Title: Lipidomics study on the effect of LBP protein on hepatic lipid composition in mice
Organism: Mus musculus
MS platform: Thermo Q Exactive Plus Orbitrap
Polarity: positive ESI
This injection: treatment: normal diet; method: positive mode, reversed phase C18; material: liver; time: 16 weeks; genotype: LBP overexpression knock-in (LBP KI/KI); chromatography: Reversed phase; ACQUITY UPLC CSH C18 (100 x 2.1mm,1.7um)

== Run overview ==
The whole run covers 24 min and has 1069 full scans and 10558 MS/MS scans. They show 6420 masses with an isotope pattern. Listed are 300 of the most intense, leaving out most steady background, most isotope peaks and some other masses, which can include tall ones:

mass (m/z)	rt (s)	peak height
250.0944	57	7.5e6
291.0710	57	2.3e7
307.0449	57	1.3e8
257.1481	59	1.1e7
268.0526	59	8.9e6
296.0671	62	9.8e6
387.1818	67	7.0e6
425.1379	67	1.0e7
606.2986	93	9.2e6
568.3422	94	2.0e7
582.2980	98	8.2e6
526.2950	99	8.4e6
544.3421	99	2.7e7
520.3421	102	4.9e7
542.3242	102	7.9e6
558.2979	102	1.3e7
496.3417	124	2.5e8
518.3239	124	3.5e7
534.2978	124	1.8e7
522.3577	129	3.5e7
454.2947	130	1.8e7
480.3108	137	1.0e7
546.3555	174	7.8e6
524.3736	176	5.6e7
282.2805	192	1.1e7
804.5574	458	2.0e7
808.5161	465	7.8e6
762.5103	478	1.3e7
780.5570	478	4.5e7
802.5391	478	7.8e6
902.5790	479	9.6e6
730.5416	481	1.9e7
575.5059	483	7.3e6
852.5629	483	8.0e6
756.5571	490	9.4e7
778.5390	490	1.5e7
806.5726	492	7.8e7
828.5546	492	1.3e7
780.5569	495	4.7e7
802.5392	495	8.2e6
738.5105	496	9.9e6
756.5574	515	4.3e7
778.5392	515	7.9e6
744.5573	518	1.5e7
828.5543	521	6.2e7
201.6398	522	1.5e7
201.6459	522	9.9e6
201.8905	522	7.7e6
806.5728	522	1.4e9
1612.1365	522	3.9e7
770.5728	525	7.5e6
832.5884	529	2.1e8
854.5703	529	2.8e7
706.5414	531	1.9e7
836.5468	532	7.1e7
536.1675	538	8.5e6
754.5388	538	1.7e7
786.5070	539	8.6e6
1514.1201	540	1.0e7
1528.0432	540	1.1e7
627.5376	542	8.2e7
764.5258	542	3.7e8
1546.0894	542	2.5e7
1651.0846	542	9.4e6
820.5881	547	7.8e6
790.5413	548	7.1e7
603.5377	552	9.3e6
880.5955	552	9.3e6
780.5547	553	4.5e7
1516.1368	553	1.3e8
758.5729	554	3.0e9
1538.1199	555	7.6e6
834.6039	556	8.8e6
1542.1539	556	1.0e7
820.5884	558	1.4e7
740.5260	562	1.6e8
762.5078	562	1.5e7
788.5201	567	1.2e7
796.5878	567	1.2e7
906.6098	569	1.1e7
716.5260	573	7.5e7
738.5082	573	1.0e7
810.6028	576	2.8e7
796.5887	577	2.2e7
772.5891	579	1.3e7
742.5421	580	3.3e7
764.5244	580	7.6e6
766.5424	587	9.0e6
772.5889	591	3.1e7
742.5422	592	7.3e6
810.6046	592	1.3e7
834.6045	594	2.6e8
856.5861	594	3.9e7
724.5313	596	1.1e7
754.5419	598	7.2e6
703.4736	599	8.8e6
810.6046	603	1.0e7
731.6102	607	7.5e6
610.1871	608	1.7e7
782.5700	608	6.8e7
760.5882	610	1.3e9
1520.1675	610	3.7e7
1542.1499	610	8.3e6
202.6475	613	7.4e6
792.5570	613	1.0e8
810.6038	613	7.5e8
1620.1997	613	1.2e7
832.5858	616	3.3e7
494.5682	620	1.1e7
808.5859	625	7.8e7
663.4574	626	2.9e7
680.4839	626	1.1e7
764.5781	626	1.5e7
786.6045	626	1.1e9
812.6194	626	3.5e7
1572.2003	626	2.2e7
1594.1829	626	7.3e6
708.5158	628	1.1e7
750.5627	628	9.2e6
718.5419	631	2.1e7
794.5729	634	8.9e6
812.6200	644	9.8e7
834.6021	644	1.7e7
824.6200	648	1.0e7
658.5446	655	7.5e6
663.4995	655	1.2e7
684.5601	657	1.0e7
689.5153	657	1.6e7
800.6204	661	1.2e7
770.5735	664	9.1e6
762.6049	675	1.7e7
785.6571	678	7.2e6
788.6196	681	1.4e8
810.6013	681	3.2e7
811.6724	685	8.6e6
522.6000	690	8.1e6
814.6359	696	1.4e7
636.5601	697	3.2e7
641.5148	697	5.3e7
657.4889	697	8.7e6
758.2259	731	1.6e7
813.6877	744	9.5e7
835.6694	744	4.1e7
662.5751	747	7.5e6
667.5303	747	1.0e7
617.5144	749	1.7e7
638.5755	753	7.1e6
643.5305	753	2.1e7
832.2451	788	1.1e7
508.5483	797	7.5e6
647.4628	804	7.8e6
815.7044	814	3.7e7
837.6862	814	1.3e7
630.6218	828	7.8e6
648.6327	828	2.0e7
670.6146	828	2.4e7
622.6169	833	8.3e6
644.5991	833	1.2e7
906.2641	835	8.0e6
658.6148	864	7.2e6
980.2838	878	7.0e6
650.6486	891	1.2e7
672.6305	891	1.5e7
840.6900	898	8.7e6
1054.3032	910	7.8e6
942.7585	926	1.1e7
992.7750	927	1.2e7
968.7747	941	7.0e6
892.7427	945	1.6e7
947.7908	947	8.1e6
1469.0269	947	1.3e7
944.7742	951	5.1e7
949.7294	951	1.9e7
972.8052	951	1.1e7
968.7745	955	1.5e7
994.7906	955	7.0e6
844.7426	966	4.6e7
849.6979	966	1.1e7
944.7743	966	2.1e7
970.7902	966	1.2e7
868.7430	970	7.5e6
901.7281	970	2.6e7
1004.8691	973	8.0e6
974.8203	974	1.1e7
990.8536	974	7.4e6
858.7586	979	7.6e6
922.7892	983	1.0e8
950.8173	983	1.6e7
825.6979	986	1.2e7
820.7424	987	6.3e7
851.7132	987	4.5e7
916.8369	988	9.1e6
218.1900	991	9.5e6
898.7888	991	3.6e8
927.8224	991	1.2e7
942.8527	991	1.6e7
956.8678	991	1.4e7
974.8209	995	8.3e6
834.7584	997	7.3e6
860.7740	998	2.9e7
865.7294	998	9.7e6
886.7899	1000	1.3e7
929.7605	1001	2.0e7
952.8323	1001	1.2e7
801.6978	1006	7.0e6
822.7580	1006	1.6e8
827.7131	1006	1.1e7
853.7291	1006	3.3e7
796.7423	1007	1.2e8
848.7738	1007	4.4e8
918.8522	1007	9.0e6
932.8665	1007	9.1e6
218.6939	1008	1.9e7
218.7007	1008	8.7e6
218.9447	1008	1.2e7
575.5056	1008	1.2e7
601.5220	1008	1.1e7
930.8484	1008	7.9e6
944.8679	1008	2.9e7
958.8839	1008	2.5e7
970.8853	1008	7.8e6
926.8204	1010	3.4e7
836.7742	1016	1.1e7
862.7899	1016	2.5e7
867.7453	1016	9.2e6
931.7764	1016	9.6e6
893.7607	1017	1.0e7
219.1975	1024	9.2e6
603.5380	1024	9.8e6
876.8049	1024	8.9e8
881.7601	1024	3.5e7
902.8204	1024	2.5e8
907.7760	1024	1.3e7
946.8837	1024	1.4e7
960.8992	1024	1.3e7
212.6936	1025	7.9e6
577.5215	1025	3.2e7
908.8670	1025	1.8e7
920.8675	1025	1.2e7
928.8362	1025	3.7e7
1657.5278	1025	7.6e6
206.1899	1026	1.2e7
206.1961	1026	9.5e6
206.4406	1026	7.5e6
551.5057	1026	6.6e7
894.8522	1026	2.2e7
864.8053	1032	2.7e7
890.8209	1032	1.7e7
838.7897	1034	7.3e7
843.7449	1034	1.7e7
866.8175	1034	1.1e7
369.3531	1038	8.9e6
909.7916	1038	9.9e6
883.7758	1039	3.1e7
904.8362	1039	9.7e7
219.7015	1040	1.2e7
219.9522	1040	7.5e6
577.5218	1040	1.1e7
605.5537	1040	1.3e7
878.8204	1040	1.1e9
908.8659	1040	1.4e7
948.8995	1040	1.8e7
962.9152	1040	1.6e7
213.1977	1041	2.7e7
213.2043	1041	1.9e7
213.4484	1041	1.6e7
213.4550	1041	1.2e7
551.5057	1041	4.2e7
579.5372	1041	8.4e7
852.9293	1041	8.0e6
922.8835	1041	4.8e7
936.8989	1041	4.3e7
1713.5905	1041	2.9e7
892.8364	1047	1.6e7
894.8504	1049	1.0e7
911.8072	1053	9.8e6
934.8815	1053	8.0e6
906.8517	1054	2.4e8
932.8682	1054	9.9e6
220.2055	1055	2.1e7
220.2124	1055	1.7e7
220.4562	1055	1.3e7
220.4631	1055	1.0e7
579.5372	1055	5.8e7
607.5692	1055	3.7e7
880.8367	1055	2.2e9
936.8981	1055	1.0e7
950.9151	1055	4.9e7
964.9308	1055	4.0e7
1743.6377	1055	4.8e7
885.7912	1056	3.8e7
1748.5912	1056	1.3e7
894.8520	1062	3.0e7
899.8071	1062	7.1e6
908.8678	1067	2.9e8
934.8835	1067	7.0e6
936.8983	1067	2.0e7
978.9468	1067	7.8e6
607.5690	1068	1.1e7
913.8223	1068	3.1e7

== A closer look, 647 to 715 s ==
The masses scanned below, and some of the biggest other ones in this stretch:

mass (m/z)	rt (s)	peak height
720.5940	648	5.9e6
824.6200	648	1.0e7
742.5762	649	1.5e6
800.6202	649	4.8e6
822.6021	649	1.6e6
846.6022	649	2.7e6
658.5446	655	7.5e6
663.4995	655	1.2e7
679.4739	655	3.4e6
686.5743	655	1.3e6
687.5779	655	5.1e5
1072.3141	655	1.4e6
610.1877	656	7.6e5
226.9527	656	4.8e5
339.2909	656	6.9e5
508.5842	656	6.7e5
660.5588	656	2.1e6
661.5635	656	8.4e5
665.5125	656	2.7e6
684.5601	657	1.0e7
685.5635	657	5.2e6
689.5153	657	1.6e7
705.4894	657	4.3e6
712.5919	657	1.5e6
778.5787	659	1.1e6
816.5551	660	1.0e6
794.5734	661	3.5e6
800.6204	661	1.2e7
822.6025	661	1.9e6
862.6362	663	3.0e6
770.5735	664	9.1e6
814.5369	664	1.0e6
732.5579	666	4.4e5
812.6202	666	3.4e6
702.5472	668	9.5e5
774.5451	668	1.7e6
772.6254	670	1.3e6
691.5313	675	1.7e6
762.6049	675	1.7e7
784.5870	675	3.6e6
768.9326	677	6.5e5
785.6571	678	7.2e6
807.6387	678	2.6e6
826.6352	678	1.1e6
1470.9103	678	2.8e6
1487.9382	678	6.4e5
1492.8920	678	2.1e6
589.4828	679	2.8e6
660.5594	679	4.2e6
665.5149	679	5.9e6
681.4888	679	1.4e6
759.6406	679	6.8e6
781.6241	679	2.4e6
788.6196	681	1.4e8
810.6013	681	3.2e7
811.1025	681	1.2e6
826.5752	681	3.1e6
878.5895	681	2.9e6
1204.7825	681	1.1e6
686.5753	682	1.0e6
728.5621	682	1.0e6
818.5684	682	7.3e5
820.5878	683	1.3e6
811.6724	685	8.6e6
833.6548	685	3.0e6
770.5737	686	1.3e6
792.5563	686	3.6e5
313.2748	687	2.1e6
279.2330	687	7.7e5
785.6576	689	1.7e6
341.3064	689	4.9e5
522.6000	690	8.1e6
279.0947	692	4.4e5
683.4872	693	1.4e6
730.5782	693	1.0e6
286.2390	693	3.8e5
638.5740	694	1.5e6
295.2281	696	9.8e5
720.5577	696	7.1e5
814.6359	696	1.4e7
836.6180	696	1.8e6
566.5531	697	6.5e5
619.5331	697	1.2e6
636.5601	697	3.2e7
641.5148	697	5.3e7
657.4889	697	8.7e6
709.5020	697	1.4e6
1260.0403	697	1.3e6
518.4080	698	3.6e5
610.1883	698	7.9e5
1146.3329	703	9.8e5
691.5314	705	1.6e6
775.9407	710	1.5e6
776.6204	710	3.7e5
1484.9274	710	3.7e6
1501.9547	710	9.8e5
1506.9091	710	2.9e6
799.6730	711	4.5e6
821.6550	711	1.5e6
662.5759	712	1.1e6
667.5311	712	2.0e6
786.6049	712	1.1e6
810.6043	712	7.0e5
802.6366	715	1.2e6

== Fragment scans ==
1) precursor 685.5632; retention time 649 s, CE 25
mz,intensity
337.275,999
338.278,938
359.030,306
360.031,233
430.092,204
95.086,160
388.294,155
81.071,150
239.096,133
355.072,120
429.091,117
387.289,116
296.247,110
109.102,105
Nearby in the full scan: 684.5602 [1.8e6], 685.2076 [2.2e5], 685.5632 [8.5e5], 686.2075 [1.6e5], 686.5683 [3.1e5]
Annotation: Tentative composition C43H74NO5+. The selected precursor is its M+1 isotope peak.

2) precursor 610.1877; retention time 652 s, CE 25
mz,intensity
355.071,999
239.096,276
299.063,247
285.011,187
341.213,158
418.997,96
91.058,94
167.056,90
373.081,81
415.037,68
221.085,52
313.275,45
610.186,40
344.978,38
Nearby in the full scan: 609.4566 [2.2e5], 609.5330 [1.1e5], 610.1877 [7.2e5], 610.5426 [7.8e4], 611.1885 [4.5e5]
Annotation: Likely siloxane background ion. Estimated probability 0.95.

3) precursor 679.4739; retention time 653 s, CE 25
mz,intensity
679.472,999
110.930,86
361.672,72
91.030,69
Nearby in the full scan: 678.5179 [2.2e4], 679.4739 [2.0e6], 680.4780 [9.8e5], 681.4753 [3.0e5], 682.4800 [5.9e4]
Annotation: Composition C41H68KO5+; not identified further. Another ion of the same compound would help confirm this.

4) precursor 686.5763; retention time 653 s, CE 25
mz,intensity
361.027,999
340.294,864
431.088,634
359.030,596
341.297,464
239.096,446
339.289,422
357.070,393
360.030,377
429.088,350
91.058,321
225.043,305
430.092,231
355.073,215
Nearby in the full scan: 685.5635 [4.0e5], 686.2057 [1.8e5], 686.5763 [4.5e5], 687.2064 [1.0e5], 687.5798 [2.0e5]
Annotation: Composition C43H76NO5+; not identified further. This scan alone may not settle the call.

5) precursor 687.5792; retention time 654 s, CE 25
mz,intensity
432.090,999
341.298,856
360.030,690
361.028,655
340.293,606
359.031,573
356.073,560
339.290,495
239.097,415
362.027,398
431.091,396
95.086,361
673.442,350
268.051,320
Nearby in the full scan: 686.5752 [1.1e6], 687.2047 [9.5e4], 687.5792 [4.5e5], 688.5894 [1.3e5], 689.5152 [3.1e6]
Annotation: Tentative composition C43H76NO5+. The selected precursor is its M+1 isotope peak.

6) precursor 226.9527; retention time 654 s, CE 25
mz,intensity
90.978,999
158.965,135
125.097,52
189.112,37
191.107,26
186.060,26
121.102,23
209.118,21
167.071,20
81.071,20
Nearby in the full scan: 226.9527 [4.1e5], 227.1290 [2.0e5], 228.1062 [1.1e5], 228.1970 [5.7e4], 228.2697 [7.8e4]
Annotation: Likely salt cluster ion. Estimated probability 0.97.

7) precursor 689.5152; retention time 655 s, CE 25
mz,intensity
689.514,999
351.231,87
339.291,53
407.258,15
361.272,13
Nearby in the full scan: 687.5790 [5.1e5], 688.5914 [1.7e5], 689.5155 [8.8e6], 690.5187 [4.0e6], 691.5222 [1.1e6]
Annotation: Composition C43H70NaO5+; not identified further. Another ion of the same compound would help confirm this.

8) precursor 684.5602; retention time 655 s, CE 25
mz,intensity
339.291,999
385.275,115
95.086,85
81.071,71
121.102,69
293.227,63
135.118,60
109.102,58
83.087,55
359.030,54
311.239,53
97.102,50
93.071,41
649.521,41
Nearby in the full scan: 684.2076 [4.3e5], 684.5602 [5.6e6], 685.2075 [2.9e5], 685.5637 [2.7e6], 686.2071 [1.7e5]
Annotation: Comes out with scan 7, and together they fit one molecule, C43H70O5, as [M+Na]+ there and [M+NH4]+ here. [M+NH4]+ of DG 18:1_22:6, C43H70O5 (rule-based lipid annotation).

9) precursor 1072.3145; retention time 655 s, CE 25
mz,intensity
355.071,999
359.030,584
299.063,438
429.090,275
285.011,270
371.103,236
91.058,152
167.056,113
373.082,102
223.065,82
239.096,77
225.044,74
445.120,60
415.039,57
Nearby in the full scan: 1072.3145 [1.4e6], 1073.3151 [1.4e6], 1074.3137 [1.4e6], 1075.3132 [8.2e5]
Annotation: Likely siloxane background ion. Estimated probability 0.95.

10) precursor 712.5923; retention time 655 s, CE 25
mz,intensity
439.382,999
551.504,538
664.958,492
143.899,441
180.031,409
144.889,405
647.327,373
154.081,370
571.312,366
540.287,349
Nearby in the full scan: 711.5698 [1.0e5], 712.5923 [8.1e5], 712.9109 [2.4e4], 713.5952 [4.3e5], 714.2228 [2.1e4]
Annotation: Composition C45H78NO5+; not identified further. This scan alone may not settle the call. Some main peaks are unassigned, so the spectrum may be mixed.

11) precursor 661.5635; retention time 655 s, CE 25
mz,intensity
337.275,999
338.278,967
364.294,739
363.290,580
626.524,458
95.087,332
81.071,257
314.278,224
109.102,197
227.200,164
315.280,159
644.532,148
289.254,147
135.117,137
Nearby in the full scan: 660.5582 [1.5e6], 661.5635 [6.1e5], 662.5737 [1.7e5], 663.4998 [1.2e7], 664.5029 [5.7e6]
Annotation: Composition C41H74NO5+; not identified further. The selected precursor is its M+1 isotope peak.

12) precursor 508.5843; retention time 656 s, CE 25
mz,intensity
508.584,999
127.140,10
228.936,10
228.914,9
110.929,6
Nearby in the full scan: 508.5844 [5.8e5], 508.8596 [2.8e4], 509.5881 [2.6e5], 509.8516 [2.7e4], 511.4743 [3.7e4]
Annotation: Likely inorganic or metal-containing ion. Estimated probability 0.65.

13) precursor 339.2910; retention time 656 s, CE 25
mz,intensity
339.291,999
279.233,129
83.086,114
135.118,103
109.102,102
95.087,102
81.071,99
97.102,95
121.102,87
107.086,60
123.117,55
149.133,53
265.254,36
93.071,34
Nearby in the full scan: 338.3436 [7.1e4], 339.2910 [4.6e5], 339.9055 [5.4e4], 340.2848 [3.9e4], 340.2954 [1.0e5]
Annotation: Fragments: 135.118 C10H15+, 83.086 C6H11+. Composition C21H39O3+; not identified further. May be an in-source fragment. Estimated probability 1.00.

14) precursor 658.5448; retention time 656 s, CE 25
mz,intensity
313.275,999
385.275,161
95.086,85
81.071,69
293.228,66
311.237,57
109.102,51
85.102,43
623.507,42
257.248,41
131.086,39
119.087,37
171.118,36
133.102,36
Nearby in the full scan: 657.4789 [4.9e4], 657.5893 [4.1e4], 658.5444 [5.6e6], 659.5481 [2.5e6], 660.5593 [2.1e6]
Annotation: Elutes with scan 3, and the two masses fit one molecule, C41H68O5, as [M+K]+ there and [M+NH4]+ here. Fragment formulas: 95.086 C7H11+, 81.071 C6H9+. Lipid: DG 16:0_22:6 (C41H68O5, [M+NH4]+).

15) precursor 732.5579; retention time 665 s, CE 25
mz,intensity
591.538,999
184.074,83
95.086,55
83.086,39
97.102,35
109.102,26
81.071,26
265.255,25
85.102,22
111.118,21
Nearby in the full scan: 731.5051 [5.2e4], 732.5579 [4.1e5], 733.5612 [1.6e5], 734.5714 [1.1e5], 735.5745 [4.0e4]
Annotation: Composition C40H79NO8P+; not identified further. Estimated probability 1.00. Class: Glycerophospholipids.

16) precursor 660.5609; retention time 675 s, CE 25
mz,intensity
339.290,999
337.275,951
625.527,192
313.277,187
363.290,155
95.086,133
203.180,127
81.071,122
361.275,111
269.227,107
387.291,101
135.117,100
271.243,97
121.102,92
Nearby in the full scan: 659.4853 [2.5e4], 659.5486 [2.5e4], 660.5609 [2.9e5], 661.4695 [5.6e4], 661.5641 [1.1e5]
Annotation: Lipid: DG 38:5 (C41H70O5, [M+NH4]+).

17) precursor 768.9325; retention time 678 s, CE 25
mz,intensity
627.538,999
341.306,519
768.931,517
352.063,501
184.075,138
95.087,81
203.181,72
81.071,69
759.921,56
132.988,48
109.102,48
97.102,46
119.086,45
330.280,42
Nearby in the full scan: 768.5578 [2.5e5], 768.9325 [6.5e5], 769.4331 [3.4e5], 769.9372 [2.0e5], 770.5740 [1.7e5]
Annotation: Low-mass fragments fit 95.087 C7H11+, 81.071 C6H9+.

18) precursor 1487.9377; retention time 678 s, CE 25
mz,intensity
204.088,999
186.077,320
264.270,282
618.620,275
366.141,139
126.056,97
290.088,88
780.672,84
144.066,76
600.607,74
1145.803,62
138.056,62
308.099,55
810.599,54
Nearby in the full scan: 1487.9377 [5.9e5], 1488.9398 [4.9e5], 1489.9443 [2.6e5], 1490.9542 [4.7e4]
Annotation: Low-mass fragments fit 144.066 C6H10NO3+, 126.056 C6H8NO2+.

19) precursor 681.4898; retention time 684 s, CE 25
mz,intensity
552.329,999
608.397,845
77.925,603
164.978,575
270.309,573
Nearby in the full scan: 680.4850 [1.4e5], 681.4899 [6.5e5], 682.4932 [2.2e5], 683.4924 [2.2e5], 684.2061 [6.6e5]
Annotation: Comes out with scan 16, and the two masses fit one molecule, C41H70O5, as [M+NH4]+ there and [M+K]+ here. That would make the ion C41H70KO5+.

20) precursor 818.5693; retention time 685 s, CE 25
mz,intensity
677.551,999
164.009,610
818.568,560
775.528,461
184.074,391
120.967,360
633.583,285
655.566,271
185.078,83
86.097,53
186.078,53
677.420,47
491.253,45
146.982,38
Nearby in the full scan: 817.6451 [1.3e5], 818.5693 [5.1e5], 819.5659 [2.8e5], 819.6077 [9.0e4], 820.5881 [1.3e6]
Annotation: Precursor loses C2H8NO4P to 677.551. Low-mass fragments fit 86.097 C5H12N+.

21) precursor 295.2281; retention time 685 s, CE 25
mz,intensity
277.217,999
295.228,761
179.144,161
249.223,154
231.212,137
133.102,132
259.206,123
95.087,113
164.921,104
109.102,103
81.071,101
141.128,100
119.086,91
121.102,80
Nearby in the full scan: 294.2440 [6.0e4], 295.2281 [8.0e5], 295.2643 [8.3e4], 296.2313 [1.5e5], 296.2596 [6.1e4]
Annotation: Precursor loses CH2O2 to 249.223, CH2O2 + H2O to 231.212. C18H31O3+; most likely C18H30O3 as [M+H]+. No structure assigned.

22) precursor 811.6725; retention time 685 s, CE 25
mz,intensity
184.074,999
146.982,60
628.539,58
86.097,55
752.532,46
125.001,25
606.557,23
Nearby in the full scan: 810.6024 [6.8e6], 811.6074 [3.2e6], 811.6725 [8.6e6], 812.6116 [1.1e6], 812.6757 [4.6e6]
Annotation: Lipid SM 42:3;O2 (C47H91N2O6P, [M+H]+); chains and positions are not fixed. Estimated probability 0.99.

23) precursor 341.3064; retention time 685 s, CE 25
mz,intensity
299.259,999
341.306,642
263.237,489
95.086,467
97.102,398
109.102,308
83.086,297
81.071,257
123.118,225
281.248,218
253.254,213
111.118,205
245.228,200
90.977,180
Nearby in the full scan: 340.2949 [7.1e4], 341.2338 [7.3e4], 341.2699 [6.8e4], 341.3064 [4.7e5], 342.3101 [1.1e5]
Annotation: Assigned ions: 97.102 C7H13+, 95.086 C7H11+. C21H41O3+; most likely C21H40O3 as [M+H]+. No structure assigned. Estimated probability 0.83.

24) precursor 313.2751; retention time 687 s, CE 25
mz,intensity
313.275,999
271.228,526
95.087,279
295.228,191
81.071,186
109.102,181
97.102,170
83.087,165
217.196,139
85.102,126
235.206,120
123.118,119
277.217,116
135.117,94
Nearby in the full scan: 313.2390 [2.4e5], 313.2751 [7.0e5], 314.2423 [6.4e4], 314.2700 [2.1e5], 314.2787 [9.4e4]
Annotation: Precursor loses C3H6 to 271.228. Composition C19H37O3+; not identified further. May be an in-source fragment. Estimated probability 0.99.

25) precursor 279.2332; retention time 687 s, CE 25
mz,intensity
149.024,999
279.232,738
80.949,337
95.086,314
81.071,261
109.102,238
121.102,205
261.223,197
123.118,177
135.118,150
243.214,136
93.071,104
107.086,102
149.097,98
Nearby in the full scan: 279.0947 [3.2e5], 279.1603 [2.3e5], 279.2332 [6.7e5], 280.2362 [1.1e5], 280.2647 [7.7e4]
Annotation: Assigned ions: 135.118 C10H15+, 123.118 C9H15+, 121.102 C9H13+, 109.102 C8H13+, 95.086 C7H11+, 81.071 C6H9+. Composition C18H31O2+; not identified further. Estimated probability 1.00. Class: Fatty Acyls. The spectrum may be mixed.

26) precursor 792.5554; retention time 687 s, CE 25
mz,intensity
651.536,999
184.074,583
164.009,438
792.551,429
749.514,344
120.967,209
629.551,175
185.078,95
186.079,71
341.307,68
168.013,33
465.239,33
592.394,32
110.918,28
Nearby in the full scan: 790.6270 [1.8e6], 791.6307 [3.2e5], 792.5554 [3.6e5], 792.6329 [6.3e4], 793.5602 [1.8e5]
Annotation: Precursor loses C2H8NO4P to 651.536. Tentative composition C43H80NNaO8P+. Estimated probability 0.82. Class: Glycerophospholipids.

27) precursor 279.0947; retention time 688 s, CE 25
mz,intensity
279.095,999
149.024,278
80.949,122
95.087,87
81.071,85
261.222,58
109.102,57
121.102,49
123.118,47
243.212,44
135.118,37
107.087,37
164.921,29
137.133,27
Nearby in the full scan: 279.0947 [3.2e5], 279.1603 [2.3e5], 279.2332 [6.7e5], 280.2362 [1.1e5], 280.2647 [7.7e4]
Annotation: Tentative composition C18H16OP+. This scan alone may not settle the call. The spectrum may be mixed.

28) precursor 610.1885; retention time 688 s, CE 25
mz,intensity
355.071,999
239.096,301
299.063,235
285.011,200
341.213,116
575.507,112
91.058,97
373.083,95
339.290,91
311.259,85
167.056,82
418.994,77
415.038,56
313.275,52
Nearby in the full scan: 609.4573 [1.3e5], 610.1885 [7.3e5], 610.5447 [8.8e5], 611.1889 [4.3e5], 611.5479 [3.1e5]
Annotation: Likely siloxane background ion. Estimated probability 0.95. The spectrum may be mixed.

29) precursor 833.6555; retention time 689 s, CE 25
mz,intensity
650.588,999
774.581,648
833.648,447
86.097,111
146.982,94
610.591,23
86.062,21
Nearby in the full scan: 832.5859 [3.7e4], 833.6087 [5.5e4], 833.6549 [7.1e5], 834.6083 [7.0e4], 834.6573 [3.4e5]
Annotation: Appears at about the same time as scan 22, and the two masses fit one molecule, C47H91N2O6P, as [M+H]+ there and [M+Na]+ here. The ion is then C47H91N2NaO6P+.

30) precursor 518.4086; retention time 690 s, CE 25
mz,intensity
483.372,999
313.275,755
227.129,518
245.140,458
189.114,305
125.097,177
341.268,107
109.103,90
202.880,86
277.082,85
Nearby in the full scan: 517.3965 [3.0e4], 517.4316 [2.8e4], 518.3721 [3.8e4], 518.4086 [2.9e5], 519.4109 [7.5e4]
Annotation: Precursor loses H2O + NH3 to 483.372. Tentative composition C28H56NO7+.

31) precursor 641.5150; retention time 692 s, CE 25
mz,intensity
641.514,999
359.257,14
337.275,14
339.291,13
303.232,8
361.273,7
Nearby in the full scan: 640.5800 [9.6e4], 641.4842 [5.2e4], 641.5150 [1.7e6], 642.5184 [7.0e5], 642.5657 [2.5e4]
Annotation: Composition C39H70NaO5+; not identified further. Estimated probability 0.97. Class: Glycerolipids.

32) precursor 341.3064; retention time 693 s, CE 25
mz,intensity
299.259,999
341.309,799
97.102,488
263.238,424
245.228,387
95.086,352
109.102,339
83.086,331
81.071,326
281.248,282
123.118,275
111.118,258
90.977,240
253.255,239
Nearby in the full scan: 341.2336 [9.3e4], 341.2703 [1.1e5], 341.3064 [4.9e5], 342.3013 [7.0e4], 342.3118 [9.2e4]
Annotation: Fragments: 245.228 C18H29+, 97.102 C7H13+. Tentative composition C21H41O3+. Estimated probability 0.71.
Structure candidates for C21H40O3 [M+H]+, most likely first:
  propyl 8-(3-octyloxiran-2-yl)octanoate, CCCCCCCCC1OC1CCCCCCCC(=O)OCCC: 9%
  propan-2-yl 8-(3-octyloxiran-2-yl)octanoate, CCCCCCCCC1OC1CCCCCCCC(=O)OC(C)C: 5%
  not listed: 86%

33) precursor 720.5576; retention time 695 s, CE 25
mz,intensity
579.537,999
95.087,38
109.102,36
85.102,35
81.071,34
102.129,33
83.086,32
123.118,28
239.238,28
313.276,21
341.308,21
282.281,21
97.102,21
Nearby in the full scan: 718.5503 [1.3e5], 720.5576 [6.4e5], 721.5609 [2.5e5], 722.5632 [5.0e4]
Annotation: [M+H]+ of PE 34:0, C39H78NO8P (rule-based lipid annotation).

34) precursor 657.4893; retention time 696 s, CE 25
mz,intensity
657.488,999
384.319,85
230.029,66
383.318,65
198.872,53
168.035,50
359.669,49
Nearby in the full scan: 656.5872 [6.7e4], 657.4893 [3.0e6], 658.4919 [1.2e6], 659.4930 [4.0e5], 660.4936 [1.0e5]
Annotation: Appears at about the same time as scan 31, and the two masses fit one molecule, C39H70O5, as [M+Na]+ there and [M+K]+ here. That would make the ion C39H70KO5+.

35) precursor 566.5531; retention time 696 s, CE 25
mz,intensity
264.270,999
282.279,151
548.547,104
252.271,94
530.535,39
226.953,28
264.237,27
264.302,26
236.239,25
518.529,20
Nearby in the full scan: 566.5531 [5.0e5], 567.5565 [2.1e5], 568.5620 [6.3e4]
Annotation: Composition C36H72NO3+; not identified further.

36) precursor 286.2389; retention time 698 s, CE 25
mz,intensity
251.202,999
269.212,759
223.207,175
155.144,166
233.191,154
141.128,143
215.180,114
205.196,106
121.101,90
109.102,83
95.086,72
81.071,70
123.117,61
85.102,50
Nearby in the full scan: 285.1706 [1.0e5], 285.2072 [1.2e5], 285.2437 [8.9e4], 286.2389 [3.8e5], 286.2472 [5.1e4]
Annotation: Precursor loses H2O + NH3 to 251.202. C16H32NO3+; most likely C16H28O3 as [M+NH4]+. No structure assigned.

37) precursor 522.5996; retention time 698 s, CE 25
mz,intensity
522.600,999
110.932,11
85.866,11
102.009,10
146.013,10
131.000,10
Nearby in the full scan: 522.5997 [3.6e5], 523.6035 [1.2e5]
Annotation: Tentative composition C36H76N+.

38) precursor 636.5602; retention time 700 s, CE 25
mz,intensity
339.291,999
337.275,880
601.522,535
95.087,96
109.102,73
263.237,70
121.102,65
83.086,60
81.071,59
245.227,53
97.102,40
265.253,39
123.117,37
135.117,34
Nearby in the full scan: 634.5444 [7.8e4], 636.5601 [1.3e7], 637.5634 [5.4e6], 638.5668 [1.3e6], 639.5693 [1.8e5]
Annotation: Elutes with scan 31, and the two masses fit one molecule, C39H70O5, as [M+Na]+ there and [M+NH4]+ here. Peaks explained: 109.102 C8H13+, 95.087 C7H11+. Level 3: DG 18:1_18:2 | C39H70O5 | [M+NH4]+.

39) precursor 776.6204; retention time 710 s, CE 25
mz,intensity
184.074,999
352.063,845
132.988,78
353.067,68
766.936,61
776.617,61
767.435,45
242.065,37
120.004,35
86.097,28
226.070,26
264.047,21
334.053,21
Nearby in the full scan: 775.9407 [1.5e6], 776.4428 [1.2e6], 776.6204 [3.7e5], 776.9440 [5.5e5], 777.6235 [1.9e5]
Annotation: C43H87NO8P+; most likely C43H86NO8P as [M+H]+. No structure assigned. Estimated probability 0.83. Class: Glycerophospholipids. The spectrum may be mixed.

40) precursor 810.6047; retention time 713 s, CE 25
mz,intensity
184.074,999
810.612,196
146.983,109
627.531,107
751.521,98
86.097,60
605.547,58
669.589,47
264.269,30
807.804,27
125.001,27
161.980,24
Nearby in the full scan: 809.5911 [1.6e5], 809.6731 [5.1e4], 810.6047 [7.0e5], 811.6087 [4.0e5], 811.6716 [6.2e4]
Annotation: C46H85NO8P+; most likely C46H84NO8P as [M+H]+. No structure assigned. Estimated probability 0.93. Class: Glycerophospholipids.

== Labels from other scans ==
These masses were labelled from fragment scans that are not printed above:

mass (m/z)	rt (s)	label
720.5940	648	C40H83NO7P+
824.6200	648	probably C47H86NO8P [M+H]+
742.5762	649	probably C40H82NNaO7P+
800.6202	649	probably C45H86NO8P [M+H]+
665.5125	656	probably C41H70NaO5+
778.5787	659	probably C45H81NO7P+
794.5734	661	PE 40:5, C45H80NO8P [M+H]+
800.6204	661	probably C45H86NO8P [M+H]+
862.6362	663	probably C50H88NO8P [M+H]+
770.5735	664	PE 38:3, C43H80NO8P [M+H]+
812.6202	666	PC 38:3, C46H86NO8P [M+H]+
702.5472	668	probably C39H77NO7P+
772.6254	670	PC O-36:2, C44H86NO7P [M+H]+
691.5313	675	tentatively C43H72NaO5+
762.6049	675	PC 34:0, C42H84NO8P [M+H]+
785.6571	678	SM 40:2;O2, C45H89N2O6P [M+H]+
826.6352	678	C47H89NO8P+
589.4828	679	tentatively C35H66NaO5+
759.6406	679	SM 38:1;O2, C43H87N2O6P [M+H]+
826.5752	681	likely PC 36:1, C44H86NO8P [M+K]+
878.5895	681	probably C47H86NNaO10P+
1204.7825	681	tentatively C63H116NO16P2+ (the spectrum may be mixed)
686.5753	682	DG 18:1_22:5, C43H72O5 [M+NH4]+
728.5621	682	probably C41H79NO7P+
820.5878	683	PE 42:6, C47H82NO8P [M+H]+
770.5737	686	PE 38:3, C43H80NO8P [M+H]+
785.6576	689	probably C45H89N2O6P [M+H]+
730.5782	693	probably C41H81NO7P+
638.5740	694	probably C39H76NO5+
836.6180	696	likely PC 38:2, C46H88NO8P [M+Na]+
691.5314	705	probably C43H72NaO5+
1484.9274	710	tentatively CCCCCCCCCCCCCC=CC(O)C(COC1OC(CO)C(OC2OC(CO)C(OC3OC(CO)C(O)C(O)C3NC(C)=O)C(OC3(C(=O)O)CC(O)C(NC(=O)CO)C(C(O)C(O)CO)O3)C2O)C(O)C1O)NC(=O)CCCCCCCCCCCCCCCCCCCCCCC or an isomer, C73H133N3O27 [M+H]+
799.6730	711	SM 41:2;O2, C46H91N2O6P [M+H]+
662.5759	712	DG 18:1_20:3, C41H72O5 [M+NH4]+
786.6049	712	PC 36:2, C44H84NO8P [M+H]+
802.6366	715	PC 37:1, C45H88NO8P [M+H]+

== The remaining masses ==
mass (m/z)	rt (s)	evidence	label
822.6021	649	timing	probably [M+Na]+ of the molecule that gives 800.6202 (C45H86NO8P)
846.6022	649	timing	probably [M+Na]+ of the molecule that gives 824.6200 (C47H86NO8P)
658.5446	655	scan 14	DG 16:0_22:6, C41H68O5 [M+NH4]+
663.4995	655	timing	probably [M+Na]+ of the molecule that gives 658.5446 (DG 16:0_22:6)
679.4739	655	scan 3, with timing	probably [M+K]+ of the molecule that gives 658.5446 (DG 16:0_22:6)
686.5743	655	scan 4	probably C43H76NO5+
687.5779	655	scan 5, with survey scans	probably an isotope peak of 686.5743
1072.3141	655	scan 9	probably a siloxane background ion
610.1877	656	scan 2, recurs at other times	probably a siloxane background ion (perhaps background, or a peak's tail)
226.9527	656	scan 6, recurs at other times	probably a salt cluster ion (perhaps background, or a peak's tail)
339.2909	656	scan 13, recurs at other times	C21H39O3+ (perhaps background, or a peak's tail)
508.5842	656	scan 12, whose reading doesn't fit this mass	unknown
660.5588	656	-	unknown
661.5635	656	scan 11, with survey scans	probably an isotope peak of 660.5588
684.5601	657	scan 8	DG 18:1_22:6, C43H70O5 [M+NH4]+
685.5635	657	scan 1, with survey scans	probably an isotope peak of 684.5601
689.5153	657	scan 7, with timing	probably [M+Na]+ of the molecule that gives 684.5601 (DG 18:1_22:6)
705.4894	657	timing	probably [M+K]+ of the molecule that gives 684.5601 (DG 18:1_22:6)
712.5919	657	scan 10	probably C45H78NO5+ (the spectrum may be mixed)
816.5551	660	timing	probably [M+Na]+ of the molecule that gives 794.5734 (PE 40:5)
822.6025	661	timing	probably [M+Na]+ of the molecule that gives 800.6204 (C45H86NO8P)
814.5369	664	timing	probably [M+2Na-H]+ of the molecule that gives 770.5735 (PE 38:3)
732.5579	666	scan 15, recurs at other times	C40H79NO8P+ (perhaps background, or a peak's tail)
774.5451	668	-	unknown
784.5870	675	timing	probably [M+Na]+ of the molecule that gives 762.6049 (PC 34:0)
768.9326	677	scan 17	unknown
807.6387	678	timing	probably [M+Na]+ of the molecule that gives 785.6571 (SM 40:2;O2)
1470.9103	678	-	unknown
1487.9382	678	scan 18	unknown
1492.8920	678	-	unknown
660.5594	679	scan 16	DG 38:5, C41H70O5 [M+NH4]+
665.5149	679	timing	probably [M+Na]+ of the molecule that gives 660.5594 (DG 38:5)
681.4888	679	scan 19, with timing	probably [M+K]+ of the molecule that gives 660.5594 (DG 38:5)
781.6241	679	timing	probably [M+Na]+ of the molecule that gives 759.6406 (SM 38:1;O2)
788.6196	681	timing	probably [M+H]+ of the molecule that gives 826.5752 (likely PC 36:1)
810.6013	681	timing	probably [M+Na]+ of the molecule that gives 826.5752 (likely PC 36:1)
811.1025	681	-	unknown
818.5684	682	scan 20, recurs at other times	unknown (perhaps background, or a peak's tail)
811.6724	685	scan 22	SM 42:3;O2, C47H91N2O6P [M+H]+
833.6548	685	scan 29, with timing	probably [M+Na]+ of the molecule that gives 811.6724 (SM 42:3;O2)
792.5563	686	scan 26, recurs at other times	tentatively C43H80NNaO8P+ (perhaps background, or a peak's tail)
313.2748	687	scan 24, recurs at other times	C19H37O3+ (perhaps background, or a peak's tail)
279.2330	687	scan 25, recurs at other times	C18H31O2+ (the spectrum may be mixed) (perhaps background, or a peak's tail)
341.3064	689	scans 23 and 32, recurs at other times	probably C21H40O3 [M+H]+ (perhaps background, or a peak's tail)
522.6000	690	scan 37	tentatively C36H76N+
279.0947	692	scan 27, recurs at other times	tentatively C18H16OP+ (the spectrum may be mixed) (perhaps background, or a peak's tail)
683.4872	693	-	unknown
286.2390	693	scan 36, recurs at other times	probably C16H28O3 [M+NH4]+ (perhaps background, or a peak's tail)
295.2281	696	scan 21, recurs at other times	probably C18H30O3 [M+H]+ (perhaps background, or a peak's tail)
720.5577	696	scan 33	PE 34:0, C39H78NO8P [M+H]+
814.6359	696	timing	probably [M+H]+ of the molecule that gives 836.6180 (likely PC 38:2)
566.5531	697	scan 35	probably C36H72NO3+
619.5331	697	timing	probably [M+H]+ of the molecule that gives 636.5601 (DG 18:1_18:2)
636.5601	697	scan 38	DG 18:1_18:2, C39H70O5 [M+NH4]+
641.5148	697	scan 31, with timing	probably [M+Na]+ of the molecule that gives 636.5601 (DG 18:1_18:2)
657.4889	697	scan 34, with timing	probably [M+K]+ of the molecule that gives 636.5601 (DG 18:1_18:2)
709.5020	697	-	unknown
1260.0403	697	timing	probably [2M+Na]+ of the molecule that gives 636.5601 (DG 18:1_18:2)
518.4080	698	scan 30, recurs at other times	tentatively C28H56NO7+ (perhaps background, or a peak's tail)
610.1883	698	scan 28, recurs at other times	probably a siloxane background ion (perhaps background, or a peak's tail)
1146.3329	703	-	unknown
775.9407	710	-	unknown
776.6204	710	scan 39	probably C43H86NO8P [M+H]+ (the spectrum may be mixed)
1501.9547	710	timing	probably [M+NH4]+ of the molecule that gives 1484.9274 (C73H133N3O27)
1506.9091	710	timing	probably [M+Na]+ of the molecule that gives 1484.9274 (C73H133N3O27)
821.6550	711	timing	probably [M+Na]+ of the molecule that gives 799.6730 (SM 41:2;O2)
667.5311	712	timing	probably [M+Na]+ of the molecule that gives 662.5759 (DG 18:1_20:3)
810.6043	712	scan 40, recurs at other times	probably C46H84NO8P [M+H]+ (perhaps background, or a peak's tail)

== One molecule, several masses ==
- At 648 s, 2 masses probably come from one molecule, C47H86NO8P: 824.6200 [M+H]+ and 846.6022 [M+Na]+.
- At 649 s, 2 masses probably come from one molecule, C45H86NO8P: 800.6202 [M+H]+ and 822.6021 [M+Na]+.
- At 655 s, 3 masses probably come from one molecule, DG 16:0_22:6 (C41H68O5): 658.5446 [M+NH4]+, 663.4995 [M+Na]+ and 679.4739 [M+K]+.
- At 657 s, 3 masses probably come from one molecule, DG 18:1_22:6 (C43H70O5): 684.5601 [M+NH4]+, 689.5153 [M+Na]+ and 705.4894 [M+K]+.
- At 661 s, 2 masses probably come from one molecule, PE 40:5 (C45H80NO8P): 794.5734 [M+H]+ and 816.5551 [M+Na]+.
- At 661 s, 2 masses probably come from one molecule, C45H86NO8P: 800.6204 [M+H]+ and 822.6025 [M+Na]+.
- At 664 s, 2 masses probably come from one molecule, PE 38:3 (C43H80NO8P): 770.5735 [M+H]+ and 814.5369 [M+2Na-H]+.
- At 675 s, 2 masses probably come from one molecule, PC 34:0 (C42H84NO8P): 762.6049 [M+H]+ and 784.5870 [M+Na]+.
- At 678 s, 2 masses probably come from one molecule, SM 40:2;O2 (C45H89N2O6P): 785.6571 [M+H]+ and 807.6387 [M+Na]+.
- At 679 s, 3 masses probably come from one molecule, DG 38:5 (C41H70O5): 660.5594 [M+NH4]+, 665.5149 [M+Na]+ and 681.4888 [M+K]+.
- At 679 s, 2 masses probably come from one molecule, SM 38:1;O2 (C43H87N2O6P): 759.6406 [M+H]+ and 781.6241 [M+Na]+.
- At 681 s, 3 masses probably come from one molecule, likely PC 36:1 (C44H86NO8P): 826.5752 [M+K]+, 788.6196 [M+H]+ and 810.6013 [M+Na]+.
- At 685 s, 2 masses probably come from one molecule, SM 42:3;O2 (C47H91N2O6P): 811.6724 [M+H]+ and 833.6548 [M+Na]+.
- At 696 s, 2 masses probably come from one molecule, likely PC 38:2 (C46H88NO8P): 836.6180 [M+Na]+ and 814.6359 [M+H]+.
- At 697 s, 5 masses probably come from one molecule, DG 18:1_18:2 (C39H70O5): 636.5601 [M+NH4]+, 619.5331 [M+H]+, 641.5148 [M+Na]+, 657.4889 [M+K]+ and 1260.0403 [2M+Na]+.
- At 710 s, 3 masses probably come from one molecule, tentatively CCCCCCCCCCCCCC=CC(O)C(COC1OC(CO)C(OC2OC(CO)C(OC3OC(CO)C(O)C(O)C3NC(C)=O)C(OC3(C(=O)O)CC(O)C(NC(=O)CO)C(C(O)C(O)CO)O3)C2O)C(O)C1O)NC(=O)CCCCCCCCCCCCCCCCCCCCCCC or an isomer (C73H133N3O27): 1484.9274 [M+H]+, 1506.9091 [M+Na]+ and 1501.9547 [M+NH4]+.
- At 711 s, 2 masses probably come from one molecule, SM 41:2;O2 (C46H91N2O6P): 799.6730 [M+H]+ and 821.6550 [M+Na]+.
- At 712 s, 2 masses probably come from one molecule, DG 18:1_20:3 (C41H72O5): 662.5759 [M+NH4]+ and 667.5311 [M+Na]+.